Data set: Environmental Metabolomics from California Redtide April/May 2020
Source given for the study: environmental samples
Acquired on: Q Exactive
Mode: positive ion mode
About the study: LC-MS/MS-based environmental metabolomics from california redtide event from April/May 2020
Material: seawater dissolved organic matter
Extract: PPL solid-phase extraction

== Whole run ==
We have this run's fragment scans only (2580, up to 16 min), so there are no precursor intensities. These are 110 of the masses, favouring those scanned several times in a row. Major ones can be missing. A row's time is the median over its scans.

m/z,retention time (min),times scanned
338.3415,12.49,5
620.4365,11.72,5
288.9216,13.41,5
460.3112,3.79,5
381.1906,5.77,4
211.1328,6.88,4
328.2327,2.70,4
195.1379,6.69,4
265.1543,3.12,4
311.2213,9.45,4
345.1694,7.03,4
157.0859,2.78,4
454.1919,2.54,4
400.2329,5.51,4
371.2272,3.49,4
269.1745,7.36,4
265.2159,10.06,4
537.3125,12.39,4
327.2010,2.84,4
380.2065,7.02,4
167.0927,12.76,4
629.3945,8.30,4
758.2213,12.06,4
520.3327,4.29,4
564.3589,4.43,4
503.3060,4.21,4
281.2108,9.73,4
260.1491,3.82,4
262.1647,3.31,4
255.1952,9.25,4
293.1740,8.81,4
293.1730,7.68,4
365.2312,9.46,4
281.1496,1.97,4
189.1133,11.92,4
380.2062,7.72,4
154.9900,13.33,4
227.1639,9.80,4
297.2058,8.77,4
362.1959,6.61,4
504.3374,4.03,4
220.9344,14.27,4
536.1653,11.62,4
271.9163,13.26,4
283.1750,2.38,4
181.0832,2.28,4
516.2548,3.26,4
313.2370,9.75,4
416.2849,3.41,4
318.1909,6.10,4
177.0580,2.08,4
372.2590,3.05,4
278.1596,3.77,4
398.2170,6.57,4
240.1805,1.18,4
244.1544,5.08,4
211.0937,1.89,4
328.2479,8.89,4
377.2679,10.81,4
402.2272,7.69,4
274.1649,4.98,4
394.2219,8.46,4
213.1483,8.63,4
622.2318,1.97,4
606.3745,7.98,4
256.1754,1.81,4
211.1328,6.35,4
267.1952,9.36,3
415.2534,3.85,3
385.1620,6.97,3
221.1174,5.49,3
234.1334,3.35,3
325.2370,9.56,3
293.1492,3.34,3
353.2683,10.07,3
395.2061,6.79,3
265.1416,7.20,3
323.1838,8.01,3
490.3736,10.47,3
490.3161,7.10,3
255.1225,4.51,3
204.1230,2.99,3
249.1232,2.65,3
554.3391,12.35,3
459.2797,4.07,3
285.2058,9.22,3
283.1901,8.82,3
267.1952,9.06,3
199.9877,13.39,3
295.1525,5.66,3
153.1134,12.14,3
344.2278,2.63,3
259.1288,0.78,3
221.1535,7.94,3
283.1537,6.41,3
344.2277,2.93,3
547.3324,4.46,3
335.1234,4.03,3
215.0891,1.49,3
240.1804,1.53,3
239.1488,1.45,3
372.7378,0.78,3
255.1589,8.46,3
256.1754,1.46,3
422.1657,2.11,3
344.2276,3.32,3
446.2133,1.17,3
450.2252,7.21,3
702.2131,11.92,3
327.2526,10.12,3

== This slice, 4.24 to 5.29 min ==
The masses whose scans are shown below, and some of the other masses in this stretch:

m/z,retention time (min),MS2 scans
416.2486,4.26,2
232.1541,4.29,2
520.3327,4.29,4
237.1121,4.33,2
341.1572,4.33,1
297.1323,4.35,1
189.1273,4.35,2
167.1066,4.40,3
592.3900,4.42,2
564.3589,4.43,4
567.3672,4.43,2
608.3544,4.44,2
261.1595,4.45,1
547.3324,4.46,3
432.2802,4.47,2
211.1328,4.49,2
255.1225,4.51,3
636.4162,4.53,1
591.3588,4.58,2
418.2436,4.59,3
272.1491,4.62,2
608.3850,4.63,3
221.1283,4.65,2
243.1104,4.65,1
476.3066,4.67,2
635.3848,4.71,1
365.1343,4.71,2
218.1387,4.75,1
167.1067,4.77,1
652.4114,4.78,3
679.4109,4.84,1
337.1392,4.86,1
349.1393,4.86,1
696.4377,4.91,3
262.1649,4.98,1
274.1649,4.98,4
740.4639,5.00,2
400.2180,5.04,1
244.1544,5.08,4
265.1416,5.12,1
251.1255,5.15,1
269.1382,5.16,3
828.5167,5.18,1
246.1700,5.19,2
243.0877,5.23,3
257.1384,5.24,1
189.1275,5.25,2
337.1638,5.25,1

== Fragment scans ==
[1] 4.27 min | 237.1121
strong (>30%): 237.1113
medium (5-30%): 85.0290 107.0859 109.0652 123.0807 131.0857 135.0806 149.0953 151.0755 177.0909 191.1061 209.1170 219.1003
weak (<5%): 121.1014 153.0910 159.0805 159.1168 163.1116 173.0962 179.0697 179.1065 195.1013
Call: Ion formula C13H17O4+; adduct and structure open. Confidence 0.99.
Peaks:
  85.0290 C4H5O2+ loss of C9H12O2
  107.0859 C8H11+ loss of C5H6O4
  109.0652 C7H9O+ loss of C6H8O3
  131.0857 C10H11+ loss of C3H6O4
  151.0755 C9H11O2+ loss of C4H6O2
  153.0910 C9H13O2+ loss of C4H4O2
  159.0805 C11H11O+ loss of C2H6O3
  159.1168 C12H15+ loss of CH2O4
  163.1116 C11H15O+ loss of C2H2O3
  173.0962 C12H13O+ loss of CH2O2 + H2O
  177.0909 C11H13O2+ loss of C2H4O2
  179.1065 C11H15O2+ loss of C2H2O2
  195.1013 C11H15O3+ loss of C2H2O
  209.1170 C12H17O3+ loss of CO
  237.1113 C13H17O4+ precursor

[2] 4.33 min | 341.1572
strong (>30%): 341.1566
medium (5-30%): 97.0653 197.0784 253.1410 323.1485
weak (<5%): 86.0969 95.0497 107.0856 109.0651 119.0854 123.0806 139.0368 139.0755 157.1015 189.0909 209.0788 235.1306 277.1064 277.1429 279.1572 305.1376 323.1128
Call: Precursor loses H2O to 323.1485, 2 H2O to 305.1376, CH2O2 + H2O to 277.1429. Fragments with one fitting formula: 157.1015 C12H13+, 119.0854 C9H11+, 109.0651 C7H9O+, 107.0856 C8H11+, 97.0653 C6H9O+, 95.0497 C6H7O+, 86.0969 C5H12N+.

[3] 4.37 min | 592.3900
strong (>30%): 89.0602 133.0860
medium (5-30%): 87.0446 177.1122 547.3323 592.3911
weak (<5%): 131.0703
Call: Ion C26H58NO13+, likely [M+NH4]+ of C26H54O13; structure open. Confidence 0.77. Likely class: Organooxygen compounds.
Peaks:
  87.0446 C4H7O2+
  89.0602 C4H9O2+
  131.0703 C6H11O3+
  177.1122 C8H17O4+
  547.3323 C24H51O13+ loss of C2H7N
  592.3911 C26H58NO13+ precursor
Structure candidates for C26H54O13 [M+NH4]+, most likely first:
  CCOCCOCCOCCOCCOCCOCCOCCOCCOCCOCCOCCOCCO (0.43)
  OCCOCCOCCOCCOCCOCCCCOCCOCCOCCOCCOCCOCCO (0.05)
  something else (0.52)

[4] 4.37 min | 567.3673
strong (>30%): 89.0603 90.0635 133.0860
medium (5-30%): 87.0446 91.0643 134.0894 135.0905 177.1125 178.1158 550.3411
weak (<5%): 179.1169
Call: Fragments with one fitting formula: 89.0603 C4H9O2+, 87.0446 C4H7O2+.

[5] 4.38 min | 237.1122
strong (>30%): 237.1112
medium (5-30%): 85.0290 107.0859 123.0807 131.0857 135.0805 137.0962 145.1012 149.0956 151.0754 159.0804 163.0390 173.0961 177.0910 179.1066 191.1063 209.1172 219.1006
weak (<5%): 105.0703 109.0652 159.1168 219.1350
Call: Precursor loses CO to 209.1172, CH2O2 to 191.1063, C2H4O2 to 177.0910, CH2O2 + H2O to 173.0961. Fragments with one fitting formula: 159.1168 C12H15+, 159.0804 C11H11O+, 131.0857 C10H11+, 109.0652 C7H9O+, 107.0859 C8H11+, 105.0703 C8H9+, 85.0290 C4H5O2+.

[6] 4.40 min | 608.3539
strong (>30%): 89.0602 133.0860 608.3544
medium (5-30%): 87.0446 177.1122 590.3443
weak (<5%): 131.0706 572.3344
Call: Precursor loses H2O to 590.3443. Formula candidates: C31H50N3O9+, score 0.66. The first would be C31H49N3O9 as [M+H]+. Assuming C31H50N3O9+: fragment formulas: 590.3443 C31H48N3O8+, 572.3344 C31H46N3O7+, 131.0706 C6H11O3+, 87.0446 C4H7O2+.

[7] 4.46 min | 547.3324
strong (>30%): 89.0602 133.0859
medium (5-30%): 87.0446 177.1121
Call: Likely dodecaethylene glycol, OCCOCCOCCOCCOCCOCCOCCOCCOCCOCCOCCOCCO (C24H50O13, [M+H]+). Confidence 0.84. Likely class: Organooxygen compounds.
Peaks:
  87.0446 C4H7O2+
  89.0602 C4H9O2+
  177.1121 C8H17O4+
Structure candidates for C24H50O13 [M+H]+, most likely first:
  dodecaethylene glycol, OCCOCCOCCOCCOCCOCCOCCOCCOCCOCCOCCOCCO (0.84)
  something else (0.16)

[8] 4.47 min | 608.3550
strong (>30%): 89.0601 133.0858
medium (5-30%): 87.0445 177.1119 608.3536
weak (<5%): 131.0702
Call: Fragments with one fitting formula: 89.0601 C4H9O2+, 87.0445 C4H7O2+.

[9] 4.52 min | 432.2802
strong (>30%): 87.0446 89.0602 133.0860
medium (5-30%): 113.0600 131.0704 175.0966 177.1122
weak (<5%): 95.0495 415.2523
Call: Likely Nonaethylene glycol, OCCOCCOCCOCCOCCOCCOCCOCCOCCO (C18H38O10, [M+NH4]+). Confidence 0.78. Likely class: Organooxygen compounds.
Peaks:
  87.0446 C4H7O2+
  89.0602 C4H9O2+
  95.0495 C6H7O+
  113.0600 C6H9O2+
  131.0704 C6H11O3+
  175.0966 C8H15O4+
  177.1122 C8H17O4+
Structure candidates for C18H38O10 [M+NH4]+, most likely first:
  Nonaethylene glycol, OCCOCCOCCOCCOCCOCCOCCOCCOCCO (0.78)
  something else (0.22)

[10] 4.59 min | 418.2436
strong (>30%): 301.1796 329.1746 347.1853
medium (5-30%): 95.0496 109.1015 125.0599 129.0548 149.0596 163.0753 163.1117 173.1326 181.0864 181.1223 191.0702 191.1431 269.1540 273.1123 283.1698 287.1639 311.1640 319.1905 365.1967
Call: Best ion formula, uncertain: C20H36NO8+. Confidence 0.62.
Peaks:
  95.0496 C6H7O+
  109.1015 C8H13+
  125.0599 C7H9O2+
  129.0548 C6H9O3+
  149.0596 C9H9O2+
  163.0753 C10H11O2+
  163.1117 C11H15O+
  173.1326 C13H17+
  181.0864 C10H13O3+
  181.1223 C11H17O2+
  191.0702 C11H11O3+
  191.1431 C13H19O+
  269.1540 C18H21O2+
  283.1698 C19H23O2+
  287.1639 C18H23O3+
  301.1796 C19H25O3+
  319.1905 C19H27O4+
  329.1746 C20H25O4+
  347.1853 C20H27O5+
  365.1967 C20H29O6+ loss of 2 H2O + NH3

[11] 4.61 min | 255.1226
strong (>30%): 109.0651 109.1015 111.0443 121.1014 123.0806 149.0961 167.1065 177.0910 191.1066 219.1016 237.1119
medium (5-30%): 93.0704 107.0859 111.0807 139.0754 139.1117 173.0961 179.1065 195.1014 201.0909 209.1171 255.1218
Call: Ion C13H19O5+, likely [M+H]+ of C13H18O5; structure open. Confidence 0.89.
Peaks:
  93.0704 C7H9+ loss of C6H10O5
  107.0859 C8H11+ loss of C5H8O5
  109.0651 C7H9O+ loss of C6H10O4
  109.1015 C8H13+ loss of C5H6O5
  111.0443 C6H7O2+ loss of C7H12O3
  111.0807 C7H11O+ loss of C6H8O4
  139.0754 C8H11O2+ loss of C5H8O3
  139.1117 C9H15O+ loss of C4H4O4
  149.0961 C10H13O+ loss of C3H6O4
  167.1065 C10H15O2+ loss of C3H4O3
  173.0961 C12H13O+
  177.0910 C11H13O2+ loss of C2H6O3
  179.1065 C11H15O2+ loss of C2H4O3
  191.1066 C12H15O2+ loss of CH2O2 + H2O
  195.1014 C11H15O3+ loss of C2H4O2
  201.0909 C13H13O2+ loss of 3 H2O
  209.1171 C12H17O3+ loss of CH2O2
  219.1016 C13H15O3+ loss of 2 H2O
  237.1119 C13H17O4+ loss of H2O
  255.1218 C13H19O5+ precursor
Structure candidates for C13H18O5 [M+H]+, most likely first:
  CC(=O)C(CC(=O)O)C1=C(O)CC(C)(C)CC1=O (0.12)
  something else (0.88)

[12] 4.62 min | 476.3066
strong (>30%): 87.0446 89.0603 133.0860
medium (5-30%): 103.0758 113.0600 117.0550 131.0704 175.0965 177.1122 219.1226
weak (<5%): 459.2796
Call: Likely decaethylene glycol, OCCOCCOCCOCCOCCOCCOCCOCCOCCOCCO (C20H42O11, [M+NH4]+). Confidence 0.71.
Peaks:
  87.0446 C4H7O2+
  89.0603 C4H9O2+
  103.0758 C5H11O2+
  113.0600 C6H9O2+
  117.0550 C5H9O3+
  131.0704 C6H11O3+
  175.0965 C8H15O4+
  177.1122 C8H17O4+
  219.1226 C10H19O5+
  459.2796 C20H43O11+ loss of NH3
Structure candidates for C20H42O11 [M+NH4]+, most likely first:
  decaethylene glycol, OCCOCCOCCOCCOCCOCCOCCOCCOCCOCCO (0.71)
  COC(COCCOCCOCCOCCOCCOCCOCCOCCO)OC (0.03)
  something else (0.26)

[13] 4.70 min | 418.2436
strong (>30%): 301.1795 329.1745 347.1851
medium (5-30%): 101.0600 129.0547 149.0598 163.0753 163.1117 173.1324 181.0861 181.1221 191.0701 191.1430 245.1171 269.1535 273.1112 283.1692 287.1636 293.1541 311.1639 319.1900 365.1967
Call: Best ion formula, uncertain: C20H36NO8+. Confidence 0.62.
Peaks:
  101.0600 C5H9O2+
  129.0547 C6H9O3+
  149.0598 C9H9O2+
  163.0753 C10H11O2+
  163.1117 C11H15O+
  173.1324 C13H17+
  181.0861 C10H13O3+
  181.1221 C11H17O2+
  191.0701 C11H11O3+
  191.1430 C13H19O+
  269.1535 C18H21O2+
  283.1692 C19H23O2+
  329.1745 C20H25O4+
  347.1851 C20H27O5+
  365.1967 C20H29O6+ loss of 2 H2O + NH3

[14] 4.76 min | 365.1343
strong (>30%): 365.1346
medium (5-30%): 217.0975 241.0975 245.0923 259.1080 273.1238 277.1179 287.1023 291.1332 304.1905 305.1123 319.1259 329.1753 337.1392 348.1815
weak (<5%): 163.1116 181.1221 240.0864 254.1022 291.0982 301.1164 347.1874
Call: Best ion formula, uncertain: C17H21N2O7+. Confidence 0.82.
Peaks:
  163.1116 C11H15O+
  181.1221 C11H17O2+ loss of C6H4N2O5
  217.0975 C12H13N2O2+ loss of C5H8O5
  240.0864 C11H14NO5+ loss of C6H7NO2
  241.0975 C14H13N2O2+ loss of C3H8O5
  245.0923 C13H13N2O3+ loss of C4H8O4
  254.1022 C12H16NO5+ loss of C5H5NO2
  259.1080 C14H15N2O3+ loss of C3H6O4
  273.1238 C15H17N2O3+ loss of C2H4O4
  291.0982 C14H15N2O5+ loss of C3H6O2
  301.1164 C13H19NO7+•
  337.1392 C16H21N2O6+ loss of CO
  365.1346 C17H21N2O7+ precursor
Structure candidates for C17H20N2O7 [M+H]+, most likely first:
  CC(=O)OC(C(=O)O)C1OCCN(c2cccc(C3(O)CCC3)n2)C1=O (0.15)
  something else (0.85)

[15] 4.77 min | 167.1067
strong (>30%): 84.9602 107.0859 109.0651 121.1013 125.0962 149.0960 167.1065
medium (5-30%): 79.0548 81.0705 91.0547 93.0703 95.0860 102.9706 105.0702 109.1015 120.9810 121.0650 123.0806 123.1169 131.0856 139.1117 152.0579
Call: Ion formula C10H15O2+; adduct and structure open. Confidence 1.00.
Peaks:
  79.0548 C6H7+ loss of C4H8O2
  81.0705 C6H9+ loss of C4H6O2
  91.0547 C7H7+ loss of C3H8O2
  93.0703 C7H9+ loss of C3H6O2
  95.0860 C7H11+ loss of C3H4O2
  105.0702 C8H9+ loss of C2H6O2
  107.0859 C8H11+ loss of C2H4O2
  109.0651 C7H9O+ loss of C3H6O
  109.1015 C8H13+ loss of C2H2O2
  121.0650 C8H9O+ loss of C2H6O
  123.1169 C9H15+ loss of CO2
  125.0962 C8H13O+ loss of C2H2O
  131.0856 C10H11+ loss of 2 H2O
  139.1117 C9H15O+ loss of CO
  149.0960 C10H13O+ loss of H2O
  167.1065 C10H15O2+ precursor

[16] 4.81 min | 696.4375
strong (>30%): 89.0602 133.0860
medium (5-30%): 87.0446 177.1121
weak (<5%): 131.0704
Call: Likely HO-PEG15-OH, OCCOCCOCCOCCOCCOCCOCCOCCOCCOCCOCCOCCOCCOCCOCCO (C30H62O16, [M+NH4]+). Confidence 0.89. Likely class: Organooxygen compounds.
Peaks:
  87.0446 C4H7O2+
  89.0602 C4H9O2+
  131.0704 C6H11O3+
  177.1121 C8H17O4+
Structure candidates for C30H62O16 [M+NH4]+, most likely first:
  HO-PEG15-OH, OCCOCCOCCOCCOCCOCCOCCOCCOCCOCCOCCOCCOCCOCCOCCO (0.89)
  something else (0.11)

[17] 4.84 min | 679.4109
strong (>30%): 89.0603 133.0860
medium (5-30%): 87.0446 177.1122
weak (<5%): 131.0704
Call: Comes out with scan 16, and together they fit one molecule, C30H62O16, as [M+NH4]+ there and [M+H]+ here. Likely HO-PEG15-OH, OCCOCCOCCOCCOCCOCCOCCOCCOCCOCCOCCOCCOCCOCCOCCO (C30H62O16, [M+H]+). Confidence 0.86. Likely class: Organooxygen compounds.
Peaks:
  87.0446 C4H7O2+
  89.0603 C4H9O2+
  131.0704 C6H11O3+
  177.1122 C8H17O4+
Structure candidates for C30H62O16 [M+H]+, most likely first:
  HO-PEG15-OH, OCCOCCOCCOCCOCCOCCOCCOCCOCCOCCOCCOCCOCCOCCOCCO (0.86)
  something else (0.14)

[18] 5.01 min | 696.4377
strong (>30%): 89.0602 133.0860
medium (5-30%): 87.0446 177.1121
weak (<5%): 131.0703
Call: Likely HO-PEG15-OH, OCCOCCOCCOCCOCCOCCOCCOCCOCCOCCOCCOCCOCCOCCOCCO (C30H62O16, [M+NH4]+). Confidence 0.89. Likely class: Organooxygen compounds.
Peaks:
  87.0446 C4H7O2+
  89.0602 C4H9O2+
  131.0703 C6H11O3+
  177.1121 C8H17O4+
Structure candidates for C30H62O16 [M+NH4]+, most likely first:
  HO-PEG15-OH, OCCOCCOCCOCCOCCOCCOCCOCCOCCOCCOCCOCCOCCOCCOCCO (0.89)
  something else (0.11)

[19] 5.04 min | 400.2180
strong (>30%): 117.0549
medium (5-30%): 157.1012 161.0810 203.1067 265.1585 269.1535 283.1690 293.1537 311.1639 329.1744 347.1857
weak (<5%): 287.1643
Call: Ion C16H34NO10+, likely [M+NH4]+ of C16H30O10; structure open. A better scan would help confirm this. Confidence 0.81.
Peaks:
  117.0549 C5H9O3+
  157.1012 C12H13+
  161.0810 C7H13O4+
  203.1067 C13H15O2+
Structure candidates for C16H30O10 [M+NH4]+, most likely first:
  COC(=O)COCCOCCOCCOCCOCCOCC(=O)OC (0.06)
  O=C(O)CCOCCOCCOCCOCCOCCOCCC(=O)O (0.06)
  something else (0.88)

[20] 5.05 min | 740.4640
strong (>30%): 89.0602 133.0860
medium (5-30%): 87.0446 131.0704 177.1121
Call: Likely HO-PEG16-OH, OCCOCCOCCOCCOCCOCCOCCOCCOCCOCCOCCOCCOCCOCCOCCOCCO (C32H66O17, [M+NH4]+). Confidence 0.84. Likely class: Organooxygen compounds.
Peaks:
  87.0446 C4H7O2+
  89.0602 C4H9O2+
  131.0704 C6H11O3+
  177.1121 C8H17O4+
Structure candidates for C32H66O17 [M+NH4]+, most likely first:
  HO-PEG16-OH, OCCOCCOCCOCCOCCOCCOCCOCCOCCOCCOCCOCCOCCOCCOCCOCCO (0.84)
  something else (0.16)

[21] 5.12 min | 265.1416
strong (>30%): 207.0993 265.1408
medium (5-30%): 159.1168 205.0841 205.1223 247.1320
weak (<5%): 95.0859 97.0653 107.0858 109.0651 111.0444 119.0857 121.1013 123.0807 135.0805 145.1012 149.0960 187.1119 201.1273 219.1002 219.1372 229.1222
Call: Ion C13H22NaO4+, likely [M+Na]+ of C13H22O4; structure open. Confidence 0.82.
Peaks:
  95.0859 C7H11+ loss of C6H11NaO4
  97.0653 C6H9O+ loss of C7H13NaO3
  107.0858 C8H11+ loss of C5H11NaO4
  109.0651 C7H9O+ loss of C6H13NaO3
  111.0444 C6H7O2+ loss of C7H15NaO2
  119.0857 C9H11+
  149.0960 C10H13O+
  159.1168 C12H15+
  187.1119 C13H15O+
  205.0841 C10H14NaO3+ loss of C3H8O
  205.1223 C13H17O2+
  207.0993 C10H16NaO3+ loss of C3H6O
  219.1002 C11H16NaO3+ loss of C2H6O
  247.1320 C13H20NaO3+ loss of H2O
  265.1408 C13H22NaO4+ precursor

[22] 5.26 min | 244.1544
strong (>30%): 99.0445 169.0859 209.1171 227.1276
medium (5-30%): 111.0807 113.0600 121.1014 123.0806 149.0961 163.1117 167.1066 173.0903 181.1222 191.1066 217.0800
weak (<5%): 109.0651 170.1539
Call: Ion formula C12H22NO4+; adduct and structure open. Confidence 1.00.
Peaks:
  99.0445 C5H7O2+ loss of C7H15NO2
  109.0651 C7H9O+ loss of C5H13NO3
  111.0807 C7H11O+ loss of C5H11NO3
  113.0600 C6H9O2+ loss of C6H13NO2
  149.0961 C10H13O+
  163.1117 C11H15O+
  167.1066 C10H15O2+ loss of C2H7NO2
  169.0859 C9H13O3+ loss of C3H9NO
  170.1539 C10H20NO+ loss of C2H2O3
  181.1222 C11H17O2+ loss of CH5NO2
  191.1066 C12H15O2+ loss of 2 H2O + NH3
  209.1171 C12H17O3+ loss of H2O + NH3
  227.1276 C12H19O4+ loss of NH3

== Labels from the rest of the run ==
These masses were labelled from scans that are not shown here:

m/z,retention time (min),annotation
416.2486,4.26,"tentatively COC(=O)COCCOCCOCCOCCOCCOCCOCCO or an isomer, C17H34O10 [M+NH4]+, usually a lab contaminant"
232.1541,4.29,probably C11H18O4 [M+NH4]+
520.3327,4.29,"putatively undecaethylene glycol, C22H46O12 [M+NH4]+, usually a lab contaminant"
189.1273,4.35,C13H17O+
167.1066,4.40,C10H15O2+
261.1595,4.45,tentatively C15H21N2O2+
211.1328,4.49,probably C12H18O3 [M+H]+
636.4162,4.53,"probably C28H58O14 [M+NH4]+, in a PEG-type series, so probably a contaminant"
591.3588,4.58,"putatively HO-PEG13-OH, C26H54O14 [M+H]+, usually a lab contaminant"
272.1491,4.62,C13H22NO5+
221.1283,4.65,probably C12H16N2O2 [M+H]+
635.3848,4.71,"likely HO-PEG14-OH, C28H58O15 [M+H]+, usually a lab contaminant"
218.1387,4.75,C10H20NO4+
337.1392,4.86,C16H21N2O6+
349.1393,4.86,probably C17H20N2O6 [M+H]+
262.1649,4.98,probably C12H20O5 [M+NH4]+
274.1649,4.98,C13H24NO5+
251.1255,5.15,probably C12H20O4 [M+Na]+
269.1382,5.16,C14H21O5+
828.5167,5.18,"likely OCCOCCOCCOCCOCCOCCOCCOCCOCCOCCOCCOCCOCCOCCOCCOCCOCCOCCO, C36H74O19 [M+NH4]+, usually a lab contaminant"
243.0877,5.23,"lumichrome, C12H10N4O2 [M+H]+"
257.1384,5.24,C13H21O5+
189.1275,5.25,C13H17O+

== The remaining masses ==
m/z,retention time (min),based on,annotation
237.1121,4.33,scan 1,C13H17O4+
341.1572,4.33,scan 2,unknown
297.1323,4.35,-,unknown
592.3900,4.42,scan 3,"probably C26H54O13 [M+NH4]+, in a PEG-type series, so probably a contaminant"
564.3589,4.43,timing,"probably [M+NH4]+ of the molecule that gives 547.3324 (likely dodecaethylene glycol), usually a lab contaminant"
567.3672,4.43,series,"probably an ethoxylated polymer, in a series with steps of C2H4O"
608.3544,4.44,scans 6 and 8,unknown
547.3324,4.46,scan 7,"likely dodecaethylene glycol, C24H50O13 [M+H]+, usually a lab contaminant"
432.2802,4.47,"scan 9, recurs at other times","likely Nonaethylene glycol, C18H38O10 [M+NH4]+, usually a lab contaminant (perhaps background, or a peak's tail)"
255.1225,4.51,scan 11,probably C13H18O5 [M+H]+
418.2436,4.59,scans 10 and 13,tentatively C20H36NO8+
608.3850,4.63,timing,"probably [M+NH4]+ of the molecule that gives 591.3588 (putatively HO-PEG13-OH), usually a lab contaminant"
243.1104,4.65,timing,probably [M+Na]+ of the molecule that gives 221.1283 (C12H16N2O2)
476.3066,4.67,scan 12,"likely decaethylene glycol, C20H42O11 [M+NH4]+, usually a lab contaminant"
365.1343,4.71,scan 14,tentatively C17H21N2O7+
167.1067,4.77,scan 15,C10H15O2+
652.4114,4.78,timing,"probably [M+NH4]+ of the molecule that gives 635.3848 (likely HO-PEG14-OH), usually a lab contaminant"
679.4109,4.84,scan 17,"likely HO-PEG15-OH, C30H62O16 [M+H]+, usually a lab contaminant"
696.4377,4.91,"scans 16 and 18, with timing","probably [M+NH4]+ of the molecule that gives 679.4109 (likely HO-PEG15-OH), usually a lab contaminant"
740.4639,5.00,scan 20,"likely HO-PEG16-OH, C32H66O17 [M+NH4]+, usually a lab contaminant"
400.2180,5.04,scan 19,probably C16H30O10 [M+NH4]+
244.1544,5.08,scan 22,C12H22NO4+
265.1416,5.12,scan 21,probably C13H22O4 [M+Na]+
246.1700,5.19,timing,probably [M+NH4]+ of the molecule that gives 251.1255 (C12H20O4)
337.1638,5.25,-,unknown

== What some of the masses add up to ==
- At 4.46 min, 2 masses probably come from one molecule, likely dodecaethylene glycol (C24H50O13), usually a lab contaminant: 547.3324 [M+H]+ and 564.3589 [M+NH4]+.
- At 4.58 min, 2 masses probably come from one molecule, putatively HO-PEG13-OH (C26H54O14), usually a lab contaminant: 591.3588 [M+H]+ and 608.3850 [M+NH4]+.
- At 4.65 min, 2 masses probably come from one molecule, C12H16N2O2: 221.1283 [M+H]+ and 243.1104 [M+Na]+.
- At 4.71 min, 2 masses probably come from one molecule, likely HO-PEG14-OH (C28H58O15), usually a lab contaminant: 635.3848 [M+H]+ and 652.4114 [M+NH4]+.
- At 4.84 min, 2 masses probably come from one molecule, likely HO-PEG15-OH (C30H62O16), usually a lab contaminant: 679.4109 [M+H]+ and 696.4377 [M+NH4]+.
- At 5.15 min, 2 masses probably come from one molecule, C12H20O4: 251.1255 [M+Na]+ and 246.1700 [M+NH4]+.